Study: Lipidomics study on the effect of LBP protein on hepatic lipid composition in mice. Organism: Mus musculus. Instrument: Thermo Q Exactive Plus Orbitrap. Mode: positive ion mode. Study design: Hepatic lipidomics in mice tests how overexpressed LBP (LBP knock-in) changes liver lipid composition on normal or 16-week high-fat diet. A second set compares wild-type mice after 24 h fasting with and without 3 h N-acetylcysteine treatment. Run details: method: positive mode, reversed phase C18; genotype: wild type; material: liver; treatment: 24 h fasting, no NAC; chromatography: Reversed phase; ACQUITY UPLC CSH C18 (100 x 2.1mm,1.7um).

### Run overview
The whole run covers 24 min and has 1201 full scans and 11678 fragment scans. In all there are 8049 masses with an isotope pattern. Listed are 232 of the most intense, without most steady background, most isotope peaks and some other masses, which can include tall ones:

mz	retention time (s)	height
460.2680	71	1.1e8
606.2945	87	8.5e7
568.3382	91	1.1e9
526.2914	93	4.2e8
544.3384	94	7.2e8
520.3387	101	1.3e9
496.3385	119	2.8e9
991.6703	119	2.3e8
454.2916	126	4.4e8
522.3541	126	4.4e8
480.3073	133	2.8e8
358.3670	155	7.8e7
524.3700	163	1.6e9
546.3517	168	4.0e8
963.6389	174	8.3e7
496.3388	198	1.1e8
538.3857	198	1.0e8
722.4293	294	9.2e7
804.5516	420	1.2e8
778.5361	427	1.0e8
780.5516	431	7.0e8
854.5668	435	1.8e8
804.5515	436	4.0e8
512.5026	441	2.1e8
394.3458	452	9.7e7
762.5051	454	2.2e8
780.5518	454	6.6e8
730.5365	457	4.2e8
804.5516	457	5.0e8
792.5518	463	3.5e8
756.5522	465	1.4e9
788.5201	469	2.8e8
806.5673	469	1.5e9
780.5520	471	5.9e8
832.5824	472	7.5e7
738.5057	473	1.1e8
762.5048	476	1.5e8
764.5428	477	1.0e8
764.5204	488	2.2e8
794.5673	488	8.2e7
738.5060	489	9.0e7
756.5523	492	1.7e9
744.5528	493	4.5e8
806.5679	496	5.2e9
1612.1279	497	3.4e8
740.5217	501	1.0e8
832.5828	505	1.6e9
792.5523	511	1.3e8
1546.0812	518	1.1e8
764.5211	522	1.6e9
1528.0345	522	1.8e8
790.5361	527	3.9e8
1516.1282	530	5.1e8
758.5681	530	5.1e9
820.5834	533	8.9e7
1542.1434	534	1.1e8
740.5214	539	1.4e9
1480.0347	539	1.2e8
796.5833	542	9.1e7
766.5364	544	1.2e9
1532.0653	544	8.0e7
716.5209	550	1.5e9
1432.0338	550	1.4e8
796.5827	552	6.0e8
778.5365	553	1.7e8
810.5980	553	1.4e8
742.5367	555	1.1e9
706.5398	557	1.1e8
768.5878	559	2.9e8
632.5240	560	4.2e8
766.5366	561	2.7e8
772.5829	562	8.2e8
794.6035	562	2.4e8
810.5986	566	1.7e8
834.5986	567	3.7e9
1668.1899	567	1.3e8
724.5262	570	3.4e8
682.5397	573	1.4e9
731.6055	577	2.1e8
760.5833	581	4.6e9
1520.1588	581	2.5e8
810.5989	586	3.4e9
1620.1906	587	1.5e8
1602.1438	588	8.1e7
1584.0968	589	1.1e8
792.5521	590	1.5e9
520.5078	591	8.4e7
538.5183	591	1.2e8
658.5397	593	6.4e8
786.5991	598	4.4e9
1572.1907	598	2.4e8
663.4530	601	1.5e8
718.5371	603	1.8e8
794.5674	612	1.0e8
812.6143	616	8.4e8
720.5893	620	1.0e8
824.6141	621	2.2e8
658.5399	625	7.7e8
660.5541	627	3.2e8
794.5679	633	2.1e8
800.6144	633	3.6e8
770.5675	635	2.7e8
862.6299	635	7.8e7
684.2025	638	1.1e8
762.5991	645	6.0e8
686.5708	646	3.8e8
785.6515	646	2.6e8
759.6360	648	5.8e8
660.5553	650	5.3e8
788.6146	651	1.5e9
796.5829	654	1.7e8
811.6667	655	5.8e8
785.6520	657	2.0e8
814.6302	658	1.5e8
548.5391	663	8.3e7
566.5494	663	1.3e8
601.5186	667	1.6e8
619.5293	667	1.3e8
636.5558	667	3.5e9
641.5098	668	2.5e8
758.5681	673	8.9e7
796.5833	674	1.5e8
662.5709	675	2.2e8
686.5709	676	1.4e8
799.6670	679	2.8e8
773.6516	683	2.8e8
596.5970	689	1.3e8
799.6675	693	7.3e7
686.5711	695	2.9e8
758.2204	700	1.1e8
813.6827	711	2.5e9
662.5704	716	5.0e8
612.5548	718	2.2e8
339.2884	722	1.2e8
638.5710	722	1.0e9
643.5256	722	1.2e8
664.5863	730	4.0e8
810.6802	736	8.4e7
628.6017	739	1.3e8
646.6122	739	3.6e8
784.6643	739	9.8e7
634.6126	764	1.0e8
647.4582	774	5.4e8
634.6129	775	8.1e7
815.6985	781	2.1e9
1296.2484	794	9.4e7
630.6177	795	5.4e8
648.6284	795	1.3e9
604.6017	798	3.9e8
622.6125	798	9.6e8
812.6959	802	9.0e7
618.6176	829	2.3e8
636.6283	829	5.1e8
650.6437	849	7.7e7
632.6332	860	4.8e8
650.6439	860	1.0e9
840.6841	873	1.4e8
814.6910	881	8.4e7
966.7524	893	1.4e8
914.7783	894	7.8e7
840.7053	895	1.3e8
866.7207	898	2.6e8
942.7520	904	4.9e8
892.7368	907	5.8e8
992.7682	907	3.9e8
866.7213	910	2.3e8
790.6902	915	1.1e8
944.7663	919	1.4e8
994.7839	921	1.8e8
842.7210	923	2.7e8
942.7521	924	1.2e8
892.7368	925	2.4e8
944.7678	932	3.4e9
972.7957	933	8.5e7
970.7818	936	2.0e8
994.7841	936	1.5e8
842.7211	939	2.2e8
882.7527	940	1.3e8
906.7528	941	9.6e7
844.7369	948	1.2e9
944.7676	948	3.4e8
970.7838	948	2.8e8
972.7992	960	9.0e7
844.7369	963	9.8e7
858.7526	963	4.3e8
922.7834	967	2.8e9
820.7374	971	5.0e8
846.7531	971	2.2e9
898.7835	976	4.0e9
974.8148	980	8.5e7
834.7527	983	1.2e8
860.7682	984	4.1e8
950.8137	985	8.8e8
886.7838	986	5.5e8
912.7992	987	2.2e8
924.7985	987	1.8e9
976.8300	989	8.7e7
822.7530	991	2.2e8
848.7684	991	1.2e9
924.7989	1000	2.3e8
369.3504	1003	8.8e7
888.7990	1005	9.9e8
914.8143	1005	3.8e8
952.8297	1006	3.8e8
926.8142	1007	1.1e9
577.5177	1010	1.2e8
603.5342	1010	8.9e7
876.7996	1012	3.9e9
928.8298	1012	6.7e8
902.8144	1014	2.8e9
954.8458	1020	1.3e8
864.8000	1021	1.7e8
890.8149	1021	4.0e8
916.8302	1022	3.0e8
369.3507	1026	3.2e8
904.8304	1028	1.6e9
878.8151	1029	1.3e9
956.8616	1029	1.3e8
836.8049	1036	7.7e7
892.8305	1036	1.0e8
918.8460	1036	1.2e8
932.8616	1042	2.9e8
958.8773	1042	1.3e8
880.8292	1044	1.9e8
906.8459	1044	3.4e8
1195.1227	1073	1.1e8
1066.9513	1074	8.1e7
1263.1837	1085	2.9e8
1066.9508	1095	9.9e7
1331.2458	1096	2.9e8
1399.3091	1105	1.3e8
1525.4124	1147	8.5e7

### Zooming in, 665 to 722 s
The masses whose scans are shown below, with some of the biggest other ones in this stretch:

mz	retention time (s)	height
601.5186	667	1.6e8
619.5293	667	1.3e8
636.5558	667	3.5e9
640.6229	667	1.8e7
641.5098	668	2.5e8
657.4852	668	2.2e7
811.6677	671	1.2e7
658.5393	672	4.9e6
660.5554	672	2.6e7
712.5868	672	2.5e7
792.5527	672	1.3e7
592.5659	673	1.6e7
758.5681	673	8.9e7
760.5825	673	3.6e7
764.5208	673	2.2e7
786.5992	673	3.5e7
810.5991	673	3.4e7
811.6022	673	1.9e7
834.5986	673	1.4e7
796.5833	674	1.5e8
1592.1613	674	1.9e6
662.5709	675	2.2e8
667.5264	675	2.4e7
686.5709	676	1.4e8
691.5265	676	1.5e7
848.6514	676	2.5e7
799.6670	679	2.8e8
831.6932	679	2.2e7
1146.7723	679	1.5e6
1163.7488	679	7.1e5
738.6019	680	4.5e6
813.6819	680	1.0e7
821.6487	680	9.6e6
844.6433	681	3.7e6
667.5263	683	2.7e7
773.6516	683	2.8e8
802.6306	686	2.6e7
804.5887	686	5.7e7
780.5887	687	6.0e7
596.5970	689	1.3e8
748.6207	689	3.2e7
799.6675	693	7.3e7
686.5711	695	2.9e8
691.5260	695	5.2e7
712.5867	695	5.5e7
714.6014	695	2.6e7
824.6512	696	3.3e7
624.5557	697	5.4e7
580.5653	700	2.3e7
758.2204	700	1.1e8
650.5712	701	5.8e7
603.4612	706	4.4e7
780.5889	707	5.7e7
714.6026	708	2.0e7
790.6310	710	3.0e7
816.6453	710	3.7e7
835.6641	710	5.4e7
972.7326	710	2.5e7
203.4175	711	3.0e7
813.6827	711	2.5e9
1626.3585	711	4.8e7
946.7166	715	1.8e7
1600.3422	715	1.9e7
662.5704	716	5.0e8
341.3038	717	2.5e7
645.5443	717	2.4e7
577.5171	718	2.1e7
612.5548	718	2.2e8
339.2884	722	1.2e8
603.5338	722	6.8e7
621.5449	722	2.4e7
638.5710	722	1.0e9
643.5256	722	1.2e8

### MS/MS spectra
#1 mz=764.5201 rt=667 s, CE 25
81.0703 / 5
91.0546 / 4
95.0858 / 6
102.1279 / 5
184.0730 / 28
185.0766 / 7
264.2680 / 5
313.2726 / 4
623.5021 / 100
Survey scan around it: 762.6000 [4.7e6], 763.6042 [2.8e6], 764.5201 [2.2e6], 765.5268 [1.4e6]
The ion is C43H75NO8P+.

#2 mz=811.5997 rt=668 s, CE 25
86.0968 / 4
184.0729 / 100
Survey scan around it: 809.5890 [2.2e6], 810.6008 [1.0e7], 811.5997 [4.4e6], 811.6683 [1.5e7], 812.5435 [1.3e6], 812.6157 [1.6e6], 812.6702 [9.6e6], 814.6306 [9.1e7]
Likely the lipid PC 38:4 (C46H84NO8P, [M+H]+). The selected precursor is its M+1 isotope peak. Confidence 0.77. The spectrum may be mixed.

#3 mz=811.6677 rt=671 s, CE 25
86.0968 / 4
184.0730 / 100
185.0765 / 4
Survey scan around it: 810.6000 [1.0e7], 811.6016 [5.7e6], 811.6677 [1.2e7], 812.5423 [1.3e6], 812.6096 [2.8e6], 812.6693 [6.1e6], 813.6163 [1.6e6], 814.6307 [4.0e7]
Tentatively the lipid SM 42:3;O2 (C47H91N2O6P, [M+H]+). Confidence 0.57.
Peak formulas, by exact mass:
- 184.0730 = C5H15NO4P+
- 86.0968 = C5H12N+

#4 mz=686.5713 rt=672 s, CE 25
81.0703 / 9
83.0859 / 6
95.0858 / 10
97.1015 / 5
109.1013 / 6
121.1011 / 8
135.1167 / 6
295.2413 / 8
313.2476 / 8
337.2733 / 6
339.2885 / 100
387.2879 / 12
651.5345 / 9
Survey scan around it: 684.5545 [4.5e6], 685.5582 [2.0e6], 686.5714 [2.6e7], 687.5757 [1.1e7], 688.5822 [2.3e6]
Level 3: DG 18:1_22:5 | C43H72O5 | [M+NH4]+.
Peak formulas, by exact mass:
- 651.5345 = C43H71O4+
- 339.2885 = C21H39O3+
- 337.2733 = C21H37O3+
- 295.2413 = C22H31+
- 135.1167 = C10H15+
- 121.1011 = C9H13+
- 109.1013 = C8H13+
- 97.1015 = C7H13+
- 95.0858 = C7H11+
- 83.0859 = C6H11+
- 81.0703 = C6H9+

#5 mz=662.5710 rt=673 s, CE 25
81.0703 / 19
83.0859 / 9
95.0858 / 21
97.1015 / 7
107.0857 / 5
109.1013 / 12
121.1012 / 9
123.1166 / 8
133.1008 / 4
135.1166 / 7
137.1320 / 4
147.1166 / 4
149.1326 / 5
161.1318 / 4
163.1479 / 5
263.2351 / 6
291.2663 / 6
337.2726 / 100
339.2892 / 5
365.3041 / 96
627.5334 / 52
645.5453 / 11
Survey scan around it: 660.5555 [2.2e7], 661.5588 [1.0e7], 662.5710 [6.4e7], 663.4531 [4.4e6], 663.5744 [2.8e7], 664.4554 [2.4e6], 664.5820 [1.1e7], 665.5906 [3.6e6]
Fragments are those of a diacylglycerol. Mass fits DG 18:2_20:2, C41H72O5, as [M+NH4]+.
Peak formulas, by exact mass:
- 645.5453 = C41H73O5+
- 627.5334 = C41H71O4+
- 365.3041 = C23H41O3+
- 339.2892 = C21H39O3+
- 163.1479 = C12H19+
- 161.1318 = C12H17+
- 149.1326 = C11H17+
- 147.1166 = C11H15+
- 137.1320 = C10H17+
- 135.1166 = C10H15+
- 133.1008 = C10H13+
- 123.1166 = C9H15+
- 121.1012 = C9H13+
- 109.1013 = C8H13+
- 107.0857 = C8H11+
- 97.1015 = C7H13+
- 95.0858 = C7H11+
- 83.0859 = C6H11+
- 81.0703 = C6H9+

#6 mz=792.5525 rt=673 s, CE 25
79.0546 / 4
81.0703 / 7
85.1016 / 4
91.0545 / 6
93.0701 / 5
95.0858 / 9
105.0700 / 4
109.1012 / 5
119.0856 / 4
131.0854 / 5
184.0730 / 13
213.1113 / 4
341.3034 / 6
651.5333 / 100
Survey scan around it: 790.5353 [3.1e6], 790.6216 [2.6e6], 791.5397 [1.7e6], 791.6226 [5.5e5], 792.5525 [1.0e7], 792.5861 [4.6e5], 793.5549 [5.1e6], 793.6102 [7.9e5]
The ion is C45H79NO8P+.

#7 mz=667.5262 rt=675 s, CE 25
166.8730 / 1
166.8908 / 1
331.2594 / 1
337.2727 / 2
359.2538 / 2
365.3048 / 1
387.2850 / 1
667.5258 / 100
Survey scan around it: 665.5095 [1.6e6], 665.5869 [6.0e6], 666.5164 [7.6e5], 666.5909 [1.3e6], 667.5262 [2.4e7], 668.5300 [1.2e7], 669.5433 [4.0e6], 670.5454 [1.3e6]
Comes out with scan 5, and the two masses fit one molecule, C41H72O5, as [M+NH4]+ there and [M+Na]+ here. The ion is then C41H72NaO5+.

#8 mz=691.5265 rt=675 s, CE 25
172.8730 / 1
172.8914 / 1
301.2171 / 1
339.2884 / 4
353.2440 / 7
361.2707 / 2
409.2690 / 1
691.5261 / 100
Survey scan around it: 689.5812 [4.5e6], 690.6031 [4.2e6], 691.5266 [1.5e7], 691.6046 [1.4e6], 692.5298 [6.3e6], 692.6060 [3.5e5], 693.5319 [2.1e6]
Appears at about the same time as scan 4, and together they fit one molecule, C43H72O5, as [M+NH4]+ there and [M+Na]+ here. That would make the ion C43H72NaO5+.

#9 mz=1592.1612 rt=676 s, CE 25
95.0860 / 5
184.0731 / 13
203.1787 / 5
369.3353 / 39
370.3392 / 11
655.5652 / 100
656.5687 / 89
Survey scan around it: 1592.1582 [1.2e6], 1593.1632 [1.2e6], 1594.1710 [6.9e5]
The ion is C90H165N2O16P2+. This ion alone may not settle the call. Much of the strong signal is not assigned to this ion.

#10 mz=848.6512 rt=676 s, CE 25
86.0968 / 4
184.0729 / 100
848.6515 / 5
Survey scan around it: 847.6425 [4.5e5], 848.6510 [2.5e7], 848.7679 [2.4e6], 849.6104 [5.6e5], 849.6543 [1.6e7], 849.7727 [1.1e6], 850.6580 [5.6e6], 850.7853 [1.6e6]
C50H91NO7P+; most likely C50H90NO7P as [M+H]+. No structure assigned. Confidence 0.86. Likely class: Glycerophospholipids.
Peak formulas, by exact mass:
- 848.6515 = precursor
- 184.0729 = C5H15NO4P+
- 86.0968 = C5H12N+

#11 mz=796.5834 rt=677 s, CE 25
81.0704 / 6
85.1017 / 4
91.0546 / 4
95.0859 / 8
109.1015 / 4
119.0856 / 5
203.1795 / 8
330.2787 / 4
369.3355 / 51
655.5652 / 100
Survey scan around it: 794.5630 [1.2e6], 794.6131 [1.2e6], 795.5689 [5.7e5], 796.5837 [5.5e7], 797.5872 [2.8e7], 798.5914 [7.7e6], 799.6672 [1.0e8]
Fragments are those of a phosphatidylethanolamine. Mass fits PE 40:4, C45H82NO8P, as [M+H]+.
Peak formulas, by exact mass:
- 655.5652 = C43H75O4+
- 369.3355 = C23H45O3+
- 330.2787 = C22H36NO+
- 203.1795 = C15H23+
- 119.0856 = C9H11+
- 109.1015 = C8H13+
- 95.0859 = C7H11+
- 91.0546 = C7H7+
- 85.1017 = C6H13+
- 81.0704 = C6H9+

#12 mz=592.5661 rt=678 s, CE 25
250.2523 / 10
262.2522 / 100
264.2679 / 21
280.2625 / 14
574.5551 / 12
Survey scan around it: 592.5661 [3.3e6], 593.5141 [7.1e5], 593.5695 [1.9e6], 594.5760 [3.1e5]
Likely the lipid Cer 38:2;O2 (C38H73NO3, [M+H]+). Confidence 0.70.
Peak formulas, by exact mass:
- 574.5551 = C38H72NO2+
- 264.2679 = C18H34N+
- 262.2522 = C18H32N+
- 250.2523 = C17H32N+

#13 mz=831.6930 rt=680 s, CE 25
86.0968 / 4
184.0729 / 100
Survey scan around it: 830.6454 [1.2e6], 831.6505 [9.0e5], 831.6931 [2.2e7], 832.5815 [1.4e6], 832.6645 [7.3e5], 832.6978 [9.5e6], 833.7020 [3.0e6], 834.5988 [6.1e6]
The ion is C47H96N2O7P+. This ion alone may not settle the call. Confidence 0.90.
Peak formulas, by exact mass:
- 184.0729 = C5H15NO4P+
- 86.0968 = C5H12N+

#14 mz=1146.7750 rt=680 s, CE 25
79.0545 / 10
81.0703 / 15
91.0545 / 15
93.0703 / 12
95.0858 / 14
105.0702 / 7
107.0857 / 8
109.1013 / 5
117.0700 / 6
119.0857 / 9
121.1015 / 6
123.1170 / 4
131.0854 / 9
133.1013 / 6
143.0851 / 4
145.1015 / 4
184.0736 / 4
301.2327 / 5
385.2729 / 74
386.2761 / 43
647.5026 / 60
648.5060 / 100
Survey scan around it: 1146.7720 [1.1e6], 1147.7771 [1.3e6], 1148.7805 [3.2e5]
Fragments with one fitting formula: 133.1013 C10H13+, 131.0854 C10H11+, 121.1015 C9H13+, 119.0857 C9H11+, 117.0700 C9H9+, 107.0857 C8H11+, 105.0702 C8H9+, 95.0858 C7H11+, 93.0703 C7H9+, 91.0545 C7H7+, 81.0703 C6H9+, 79.0545 C6H7+. No confident formula. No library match.

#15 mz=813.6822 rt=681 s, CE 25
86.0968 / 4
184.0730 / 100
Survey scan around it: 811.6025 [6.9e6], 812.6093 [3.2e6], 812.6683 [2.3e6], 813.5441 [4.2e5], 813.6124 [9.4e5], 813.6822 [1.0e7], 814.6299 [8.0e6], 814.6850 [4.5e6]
Lipid: SM 42:2;O2 (C47H93N2O6P, [M+H]+). Only the total of carbons and double bonds is known.
Peak formulas, by exact mass:
- 184.0730 = C5H15NO4P+
- 86.0968 = C5H12N+

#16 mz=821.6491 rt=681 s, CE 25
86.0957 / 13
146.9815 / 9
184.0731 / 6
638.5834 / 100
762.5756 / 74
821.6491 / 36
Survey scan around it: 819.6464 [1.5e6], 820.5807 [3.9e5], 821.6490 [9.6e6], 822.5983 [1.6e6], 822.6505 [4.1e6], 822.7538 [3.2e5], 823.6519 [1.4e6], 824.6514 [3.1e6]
C46H91N2NaO6P+; most likely C46H91N2O6P as [M+Na]+. No structure assigned. Confidence 0.98.
Peak formulas, by exact mass:
- 821.6491 = precursor
- 762.5756 = C43H82NNaO6P+
- 638.5834 = C41H77NNaO2+
- 146.9815 = C2H5NaO4P+
- 86.0957 = C5H12N+

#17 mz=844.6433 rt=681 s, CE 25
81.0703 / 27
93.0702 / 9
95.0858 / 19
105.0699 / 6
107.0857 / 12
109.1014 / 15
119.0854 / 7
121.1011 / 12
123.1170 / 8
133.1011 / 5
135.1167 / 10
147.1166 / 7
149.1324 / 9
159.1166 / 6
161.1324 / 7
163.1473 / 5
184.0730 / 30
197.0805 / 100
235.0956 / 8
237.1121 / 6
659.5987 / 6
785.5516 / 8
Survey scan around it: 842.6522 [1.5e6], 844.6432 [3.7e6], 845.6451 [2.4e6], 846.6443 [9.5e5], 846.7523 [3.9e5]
Fragments with one fitting formula: 161.1324 C12H17+, 159.1166 C12H15+, 149.1324 C11H17+, 147.1166 C11H15+, 135.1167 C10H15+, 133.1011 C10H13+, 123.1170 C9H15+, 121.1011 C9H13+, 119.0854 C9H11+, 109.1014 C8H13+, 107.0857 C8H11+, 105.0699 C8H9+, 95.0858 C7H11+, 93.0702 C7H9+, 81.0703 C6H9+. No confident formula. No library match.

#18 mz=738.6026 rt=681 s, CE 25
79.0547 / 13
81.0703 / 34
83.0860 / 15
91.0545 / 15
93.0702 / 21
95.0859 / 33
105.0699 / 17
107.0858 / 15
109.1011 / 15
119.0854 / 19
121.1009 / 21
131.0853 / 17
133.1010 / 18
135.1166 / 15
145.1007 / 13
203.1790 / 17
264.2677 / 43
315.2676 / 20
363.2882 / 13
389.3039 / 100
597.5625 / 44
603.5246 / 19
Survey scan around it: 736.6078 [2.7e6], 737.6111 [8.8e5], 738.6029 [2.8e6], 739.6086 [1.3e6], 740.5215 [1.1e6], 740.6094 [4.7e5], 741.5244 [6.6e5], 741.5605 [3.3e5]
Level 3: DG 22:4_22:4 | C47H76O5 | [M+NH4]+.
Peak formulas, by exact mass:
- 603.5246 = C38H69NO4+•
- 597.5625 = C41H73O2+
- 389.3039 = C25H41O3+
- 315.2676 = C22H35O+
- 203.1790 = C15H23+
- 145.1007 = C11H13+
- 135.1166 = C10H15+
- 133.1010 = C10H13+
- 131.0853 = C10H11+
- 121.1009 = C9H13+
- 119.0854 = C9H11+
- 109.1011 = C8H13+
- 107.0858 = C8H11+
- 105.0699 = C8H9+
- 95.0859 = C7H11+
- 93.0702 = C7H9+
- 91.0545 = C7H7+
- 83.0860 = C6H11+
- 81.0703 = C6H9+
- 79.0547 = C6H7+

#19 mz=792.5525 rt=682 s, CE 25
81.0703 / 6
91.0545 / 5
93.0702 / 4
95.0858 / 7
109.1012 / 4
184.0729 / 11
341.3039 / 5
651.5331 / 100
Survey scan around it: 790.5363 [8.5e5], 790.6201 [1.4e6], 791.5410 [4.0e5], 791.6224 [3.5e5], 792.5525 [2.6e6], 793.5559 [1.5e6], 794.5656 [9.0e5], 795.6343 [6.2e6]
The ion is C45H79NO8P+.

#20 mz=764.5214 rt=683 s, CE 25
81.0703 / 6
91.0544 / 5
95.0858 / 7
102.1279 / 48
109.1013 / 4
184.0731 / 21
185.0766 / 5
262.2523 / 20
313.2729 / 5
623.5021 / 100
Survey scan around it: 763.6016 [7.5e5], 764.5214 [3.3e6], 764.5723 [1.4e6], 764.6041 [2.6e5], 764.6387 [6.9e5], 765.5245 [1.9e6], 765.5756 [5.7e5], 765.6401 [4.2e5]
The ion is C43H75NO8P+.

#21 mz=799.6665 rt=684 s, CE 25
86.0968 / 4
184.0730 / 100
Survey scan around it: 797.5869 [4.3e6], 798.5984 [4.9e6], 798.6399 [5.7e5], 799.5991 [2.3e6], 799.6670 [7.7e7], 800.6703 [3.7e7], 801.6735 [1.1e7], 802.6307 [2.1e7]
Elutes with scan 16, and the two masses fit one molecule, C46H91N2O6P, as [M+Na]+ there and [M+H]+ here. Lipid SM 41:2;O2 (C46H91N2O6P, [M+H]+); chains and positions are not fixed. Confidence 0.97.
Peak formulas, by exact mass:
- 184.0730 = C5H15NO4P+
- 86.0968 = C5H12N+

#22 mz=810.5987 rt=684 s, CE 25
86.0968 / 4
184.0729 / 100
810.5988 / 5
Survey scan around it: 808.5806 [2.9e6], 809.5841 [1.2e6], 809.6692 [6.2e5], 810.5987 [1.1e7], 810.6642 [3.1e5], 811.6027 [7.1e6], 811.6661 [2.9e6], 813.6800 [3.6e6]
C46H85NO8P+; most likely C46H84NO8P as [M+H]+. No structure assigned. Confidence 1.00.
Peak formulas, by exact mass:
- 810.5988 = precursor
- 184.0729 = C5H15NO4P+
- 86.0968 = C5H12N+

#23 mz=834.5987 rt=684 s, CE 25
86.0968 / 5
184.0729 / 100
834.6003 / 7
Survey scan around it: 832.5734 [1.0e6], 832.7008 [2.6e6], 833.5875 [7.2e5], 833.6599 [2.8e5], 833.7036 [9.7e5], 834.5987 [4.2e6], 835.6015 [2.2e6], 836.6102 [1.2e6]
Lipid PC 40:6 (C48H84NO8P, [M+H]+); chains and positions are not fixed. Confidence 0.98.
Peak formulas, by exact mass:
- 834.6003 = precursor
- 184.0729 = C5H15NO4P+
- 86.0968 = C5H12N+

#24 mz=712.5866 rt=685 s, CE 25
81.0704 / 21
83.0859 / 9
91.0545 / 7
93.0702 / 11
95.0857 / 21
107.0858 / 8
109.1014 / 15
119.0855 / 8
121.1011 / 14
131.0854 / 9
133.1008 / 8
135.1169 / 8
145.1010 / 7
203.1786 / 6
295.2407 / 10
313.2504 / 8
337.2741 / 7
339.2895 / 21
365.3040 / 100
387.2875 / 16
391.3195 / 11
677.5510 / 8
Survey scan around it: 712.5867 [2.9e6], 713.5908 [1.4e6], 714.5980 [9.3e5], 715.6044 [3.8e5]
diacylglycerol; DG 20:2_22:5; C45H74O5; [M+NH4]+.
Peak formulas, by exact mass:
- 677.5510 = C45H73O4+
- 391.3195 = C25H43O3+
- 365.3040 = C23H41O3+
- 339.2895 = C21H39O3+
- 337.2741 = C21H37O3+
- 145.1010 = C11H13+
- 135.1169 = C10H15+
- 133.1008 = C10H13+
- 131.0854 = C10H11+
- 121.1011 = C9H13+
- 119.0855 = C9H11+
- 109.1014 = C8H13+
- 107.0858 = C8H11+
- 95.0857 = C7H11+
- 93.0702 = C7H9+
- 91.0545 = C7H7+
- 83.0859 = C6H11+
- 81.0704 = C6H9+

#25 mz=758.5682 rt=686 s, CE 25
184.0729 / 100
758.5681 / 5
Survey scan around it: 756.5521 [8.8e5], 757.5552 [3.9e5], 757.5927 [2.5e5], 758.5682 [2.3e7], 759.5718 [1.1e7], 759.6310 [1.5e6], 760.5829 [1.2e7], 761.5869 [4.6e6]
Lipid PC 34:2 (C42H80NO8P, [M+H]+); chains and positions are not fixed. Confidence 0.99.
Peak formulas, by exact mass:
- 758.5681 = precursor
- 184.0729 = C5H15NO4P+

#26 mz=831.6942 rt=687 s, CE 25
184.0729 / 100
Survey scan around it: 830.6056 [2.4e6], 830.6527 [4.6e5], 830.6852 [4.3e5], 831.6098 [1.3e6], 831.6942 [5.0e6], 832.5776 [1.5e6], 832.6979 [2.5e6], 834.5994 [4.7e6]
Tentatively the lipid SM 42:1;O3 (C47H95N2O7P, [M+H]+). This scan alone may not settle the call. Confidence 0.68.
Peak formulas, by exact mass:
- 184.0729 = C5H15NO4P+

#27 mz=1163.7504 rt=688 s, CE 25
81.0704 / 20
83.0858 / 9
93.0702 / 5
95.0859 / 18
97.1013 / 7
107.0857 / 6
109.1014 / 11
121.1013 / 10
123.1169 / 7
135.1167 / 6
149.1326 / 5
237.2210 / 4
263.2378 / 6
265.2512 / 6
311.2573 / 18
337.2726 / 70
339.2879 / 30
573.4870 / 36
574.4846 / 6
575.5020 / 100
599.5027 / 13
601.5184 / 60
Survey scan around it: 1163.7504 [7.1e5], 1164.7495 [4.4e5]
Tentative composition C61H113O16P2+. Much of the strong signal is not assigned to this ion.

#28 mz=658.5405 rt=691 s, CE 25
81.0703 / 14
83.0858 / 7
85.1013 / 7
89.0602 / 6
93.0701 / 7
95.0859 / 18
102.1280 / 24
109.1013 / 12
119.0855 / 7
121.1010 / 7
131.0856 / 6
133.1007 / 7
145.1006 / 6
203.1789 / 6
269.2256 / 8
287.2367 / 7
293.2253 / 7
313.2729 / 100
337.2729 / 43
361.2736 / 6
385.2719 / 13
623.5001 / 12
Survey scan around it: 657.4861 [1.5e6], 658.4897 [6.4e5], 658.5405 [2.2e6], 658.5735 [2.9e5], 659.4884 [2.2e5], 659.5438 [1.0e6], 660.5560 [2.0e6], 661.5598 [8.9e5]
The ion is C41H72NO5+. Confidence 1.00.
Peak formulas, by exact mass:
- 361.2736 = C23H37O3+
- 337.2729 = C21H37O3+
- 313.2729 = C19H37O3+
- 287.2367 = C20H31O+
- 269.2256 = C20H29+
- 203.1789 = C15H23+
- 145.1006 = C11H13+
- 133.1007 = C10H13+
- 131.0856 = C10H11+
- 121.1010 = C9H13+
- 119.0855 = C9H11+
- 109.1013 = C8H13+
- 95.0859 = C7H11+
- 93.0701 = C7H9+
- 85.1013 = C6H13+
- 83.0858 = C6H11+
- 81.0703 = C6H9+

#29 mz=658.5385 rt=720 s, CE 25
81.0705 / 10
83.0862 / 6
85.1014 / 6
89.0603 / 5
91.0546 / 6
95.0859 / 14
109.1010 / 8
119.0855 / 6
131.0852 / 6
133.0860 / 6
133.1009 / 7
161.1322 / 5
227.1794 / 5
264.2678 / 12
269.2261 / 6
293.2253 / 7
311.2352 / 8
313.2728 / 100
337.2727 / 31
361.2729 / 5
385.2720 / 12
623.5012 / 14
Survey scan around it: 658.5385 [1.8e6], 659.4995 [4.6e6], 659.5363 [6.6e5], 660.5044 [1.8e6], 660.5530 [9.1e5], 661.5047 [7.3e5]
C41H72NO5+; most likely C41H68O5 as [M+NH4]+. No structure assigned. Confidence 0.94.
Peak formulas, by exact mass:
- 361.2729 = C23H37O3+
- 313.2728 = C19H37O3+
- 269.2261 = C20H29+
- 264.2678 = C18H34N+
- 227.1794 = C17H23+
- 161.1322 = C12H17+
- 133.1009 = C10H13+
- 131.0852 = C10H11+
- 119.0855 = C9H11+
- 109.1010 = C8H13+
- 95.0859 = C7H11+
- 91.0546 = C7H7+
- 85.1014 = C6H13+
- 83.0862 = C6H11+
- 81.0705 = C6H9+

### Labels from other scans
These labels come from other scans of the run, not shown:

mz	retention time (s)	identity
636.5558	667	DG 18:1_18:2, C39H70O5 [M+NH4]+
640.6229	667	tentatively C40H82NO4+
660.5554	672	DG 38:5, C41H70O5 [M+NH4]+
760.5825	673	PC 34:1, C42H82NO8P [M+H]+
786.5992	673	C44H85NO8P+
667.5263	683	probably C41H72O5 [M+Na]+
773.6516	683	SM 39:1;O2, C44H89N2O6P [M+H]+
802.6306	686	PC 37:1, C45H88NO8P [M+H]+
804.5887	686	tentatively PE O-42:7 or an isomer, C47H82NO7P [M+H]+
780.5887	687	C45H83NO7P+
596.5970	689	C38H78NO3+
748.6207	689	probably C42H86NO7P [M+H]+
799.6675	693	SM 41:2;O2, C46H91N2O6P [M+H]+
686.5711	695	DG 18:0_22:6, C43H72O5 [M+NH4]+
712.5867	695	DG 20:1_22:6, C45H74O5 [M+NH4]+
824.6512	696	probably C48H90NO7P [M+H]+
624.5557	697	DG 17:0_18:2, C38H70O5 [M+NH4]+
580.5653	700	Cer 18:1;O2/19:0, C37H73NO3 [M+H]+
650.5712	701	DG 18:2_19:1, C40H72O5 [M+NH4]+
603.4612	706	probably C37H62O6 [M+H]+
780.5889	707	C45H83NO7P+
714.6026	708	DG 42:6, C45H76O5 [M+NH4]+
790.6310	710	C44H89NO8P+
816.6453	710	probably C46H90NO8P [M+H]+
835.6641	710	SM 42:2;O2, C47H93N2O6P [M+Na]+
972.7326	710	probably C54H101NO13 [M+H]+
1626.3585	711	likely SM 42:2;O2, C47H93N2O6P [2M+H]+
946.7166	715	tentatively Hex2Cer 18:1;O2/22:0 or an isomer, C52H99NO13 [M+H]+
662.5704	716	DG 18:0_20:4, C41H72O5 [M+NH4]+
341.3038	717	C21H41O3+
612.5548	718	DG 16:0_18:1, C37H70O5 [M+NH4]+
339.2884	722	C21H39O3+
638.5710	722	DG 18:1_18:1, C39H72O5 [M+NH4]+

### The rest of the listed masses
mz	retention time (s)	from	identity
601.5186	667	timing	probably [M+H-H2O]+ of the molecule that gives 636.5558 (DG 18:1_18:2)
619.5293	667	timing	probably [M+H]+ of the molecule that gives 636.5558 (DG 18:1_18:2)
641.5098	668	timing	probably [M+Na]+ of the molecule that gives 636.5558 (DG 18:1_18:2)
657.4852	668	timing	probably [M+K]+ of the molecule that gives 636.5558 (DG 18:1_18:2)
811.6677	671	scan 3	tentatively SM 42:3;O2, C47H91N2O6P [M+H]+
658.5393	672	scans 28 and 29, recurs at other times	probably C41H68O5 [M+NH4]+ (perhaps background, or a peak's tail)
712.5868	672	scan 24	DG 20:2_22:5, C45H74O5 [M+NH4]+
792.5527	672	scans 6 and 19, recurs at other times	probably C45H79NO8P+ (perhaps background, or a peak's tail)
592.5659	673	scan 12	likely Cer 38:2;O2, C38H73NO3 [M+H]+
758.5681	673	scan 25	PC 34:2, C42H80NO8P [M+H]+
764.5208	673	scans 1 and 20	probably C43H75NO8P+
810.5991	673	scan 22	probably C46H84NO8P [M+H]+
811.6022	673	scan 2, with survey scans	probably an isotope peak of 810.5991
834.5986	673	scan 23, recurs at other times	PC 40:6, C48H84NO8P [M+H]+ (perhaps background, or a peak's tail)
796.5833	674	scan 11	PE 40:4, C45H82NO8P [M+H]+
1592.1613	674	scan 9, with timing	probably [2M+H]+ of the molecule that gives 796.5833 (PE 40:4)
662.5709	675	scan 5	DG 18:2_20:2, C41H72O5 [M+NH4]+
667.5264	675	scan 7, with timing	probably [M+Na]+ of the molecule that gives 662.5709 (DG 18:2_20:2)
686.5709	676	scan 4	DG 18:1_22:5, C43H72O5 [M+NH4]+
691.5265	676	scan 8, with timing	probably [M+Na]+ of the molecule that gives 686.5709 (DG 18:1_22:5)
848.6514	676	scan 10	probably C50H90NO7P [M+H]+
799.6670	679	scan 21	SM 41:2;O2, C46H91N2O6P [M+H]+
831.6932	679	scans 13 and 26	tentatively SM 42:1;O3, C47H95N2O7P [M+H]+
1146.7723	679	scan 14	unknown
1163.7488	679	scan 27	tentatively C61H113O16P2+ (the spectrum may be mixed)
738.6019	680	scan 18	DG 22:4_22:4, C47H76O5 [M+NH4]+
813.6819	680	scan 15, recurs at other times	SM 42:2;O2, C47H93N2O6P [M+H]+ (perhaps background, or a peak's tail)
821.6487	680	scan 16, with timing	probably [M+Na]+ of the molecule that gives 799.6670 (SM 41:2;O2)
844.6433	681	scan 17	unknown
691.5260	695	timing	probably [M+Na]+ of the molecule that gives 686.5711 (DG 18:0_22:6)
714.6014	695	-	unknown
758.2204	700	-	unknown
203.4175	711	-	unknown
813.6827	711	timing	probably [M+H]+ of the molecule that gives 835.6641 (SM 42:2;O2)
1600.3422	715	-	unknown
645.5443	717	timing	probably [M+H]+ of the molecule that gives 662.5704 (DG 18:0_20:4)
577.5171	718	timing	probably [M+H-H2O]+ of the molecule that gives 612.5548 (DG 16:0_18:1)
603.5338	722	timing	probably [M+H-H2O]+ of the molecule that gives 638.5710 (DG 18:1_18:1)
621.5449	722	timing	probably [M+H]+ of the molecule that gives 638.5710 (DG 18:1_18:1)
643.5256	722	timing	probably [M+Na]+ of the molecule that gives 638.5710 (DG 18:1_18:1)

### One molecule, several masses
- At 667 s, 5 masses probably come from one molecule, DG 18:1_18:2 (C39H70O5): 636.5558 [M+NH4]+, 619.5293 [M+H]+, 641.5098 [M+Na]+, 657.4852 [M+K]+ and 601.5186 [M+H-H2O]+.
- At 674 s, 2 masses probably come from one molecule, PE 40:4 (C45H82NO8P): 796.5833 [M+H]+ and 1592.1613 [2M+H]+.
- At 675 s, 2 masses probably come from one molecule, DG 18:2_20:2 (C41H72O5): 662.5709 [M+NH4]+ and 667.5264 [M+Na]+.
- At 676 s, 2 masses probably come from one molecule, DG 18:1_22:5 (C43H72O5): 686.5709 [M+NH4]+ and 691.5265 [M+Na]+.
- At 679 s, 2 masses probably come from one molecule, SM 41:2;O2 (C46H91N2O6P): 799.6670 [M+H]+ and 821.6487 [M+Na]+.
- At 695 s, 2 masses probably come from one molecule, DG 18:0_22:6 (C43H72O5): 686.5711 [M+NH4]+ and 691.5260 [M+Na]+.
- At 710 s, 2 masses probably come from one molecule, SM 42:2;O2 (C47H93N2O6P): 835.6641 [M+Na]+ and 813.6827 [M+H]+.
- At 716 s, 2 masses probably come from one molecule, DG 18:0_20:4 (C41H72O5): 662.5704 [M+NH4]+ and 645.5443 [M+H]+.
- At 718 s, 2 masses probably come from one molecule, DG 16:0_18:1 (C37H70O5): 612.5548 [M+NH4]+ and 577.5171 [M+H-H2O]+.
- At 722 s, 4 masses probably come from one molecule, DG 18:1_18:1 (C39H72O5): 638.5710 [M+NH4]+, 621.5449 [M+H]+, 643.5256 [M+Na]+ and 603.5338 [M+H-H2O]+.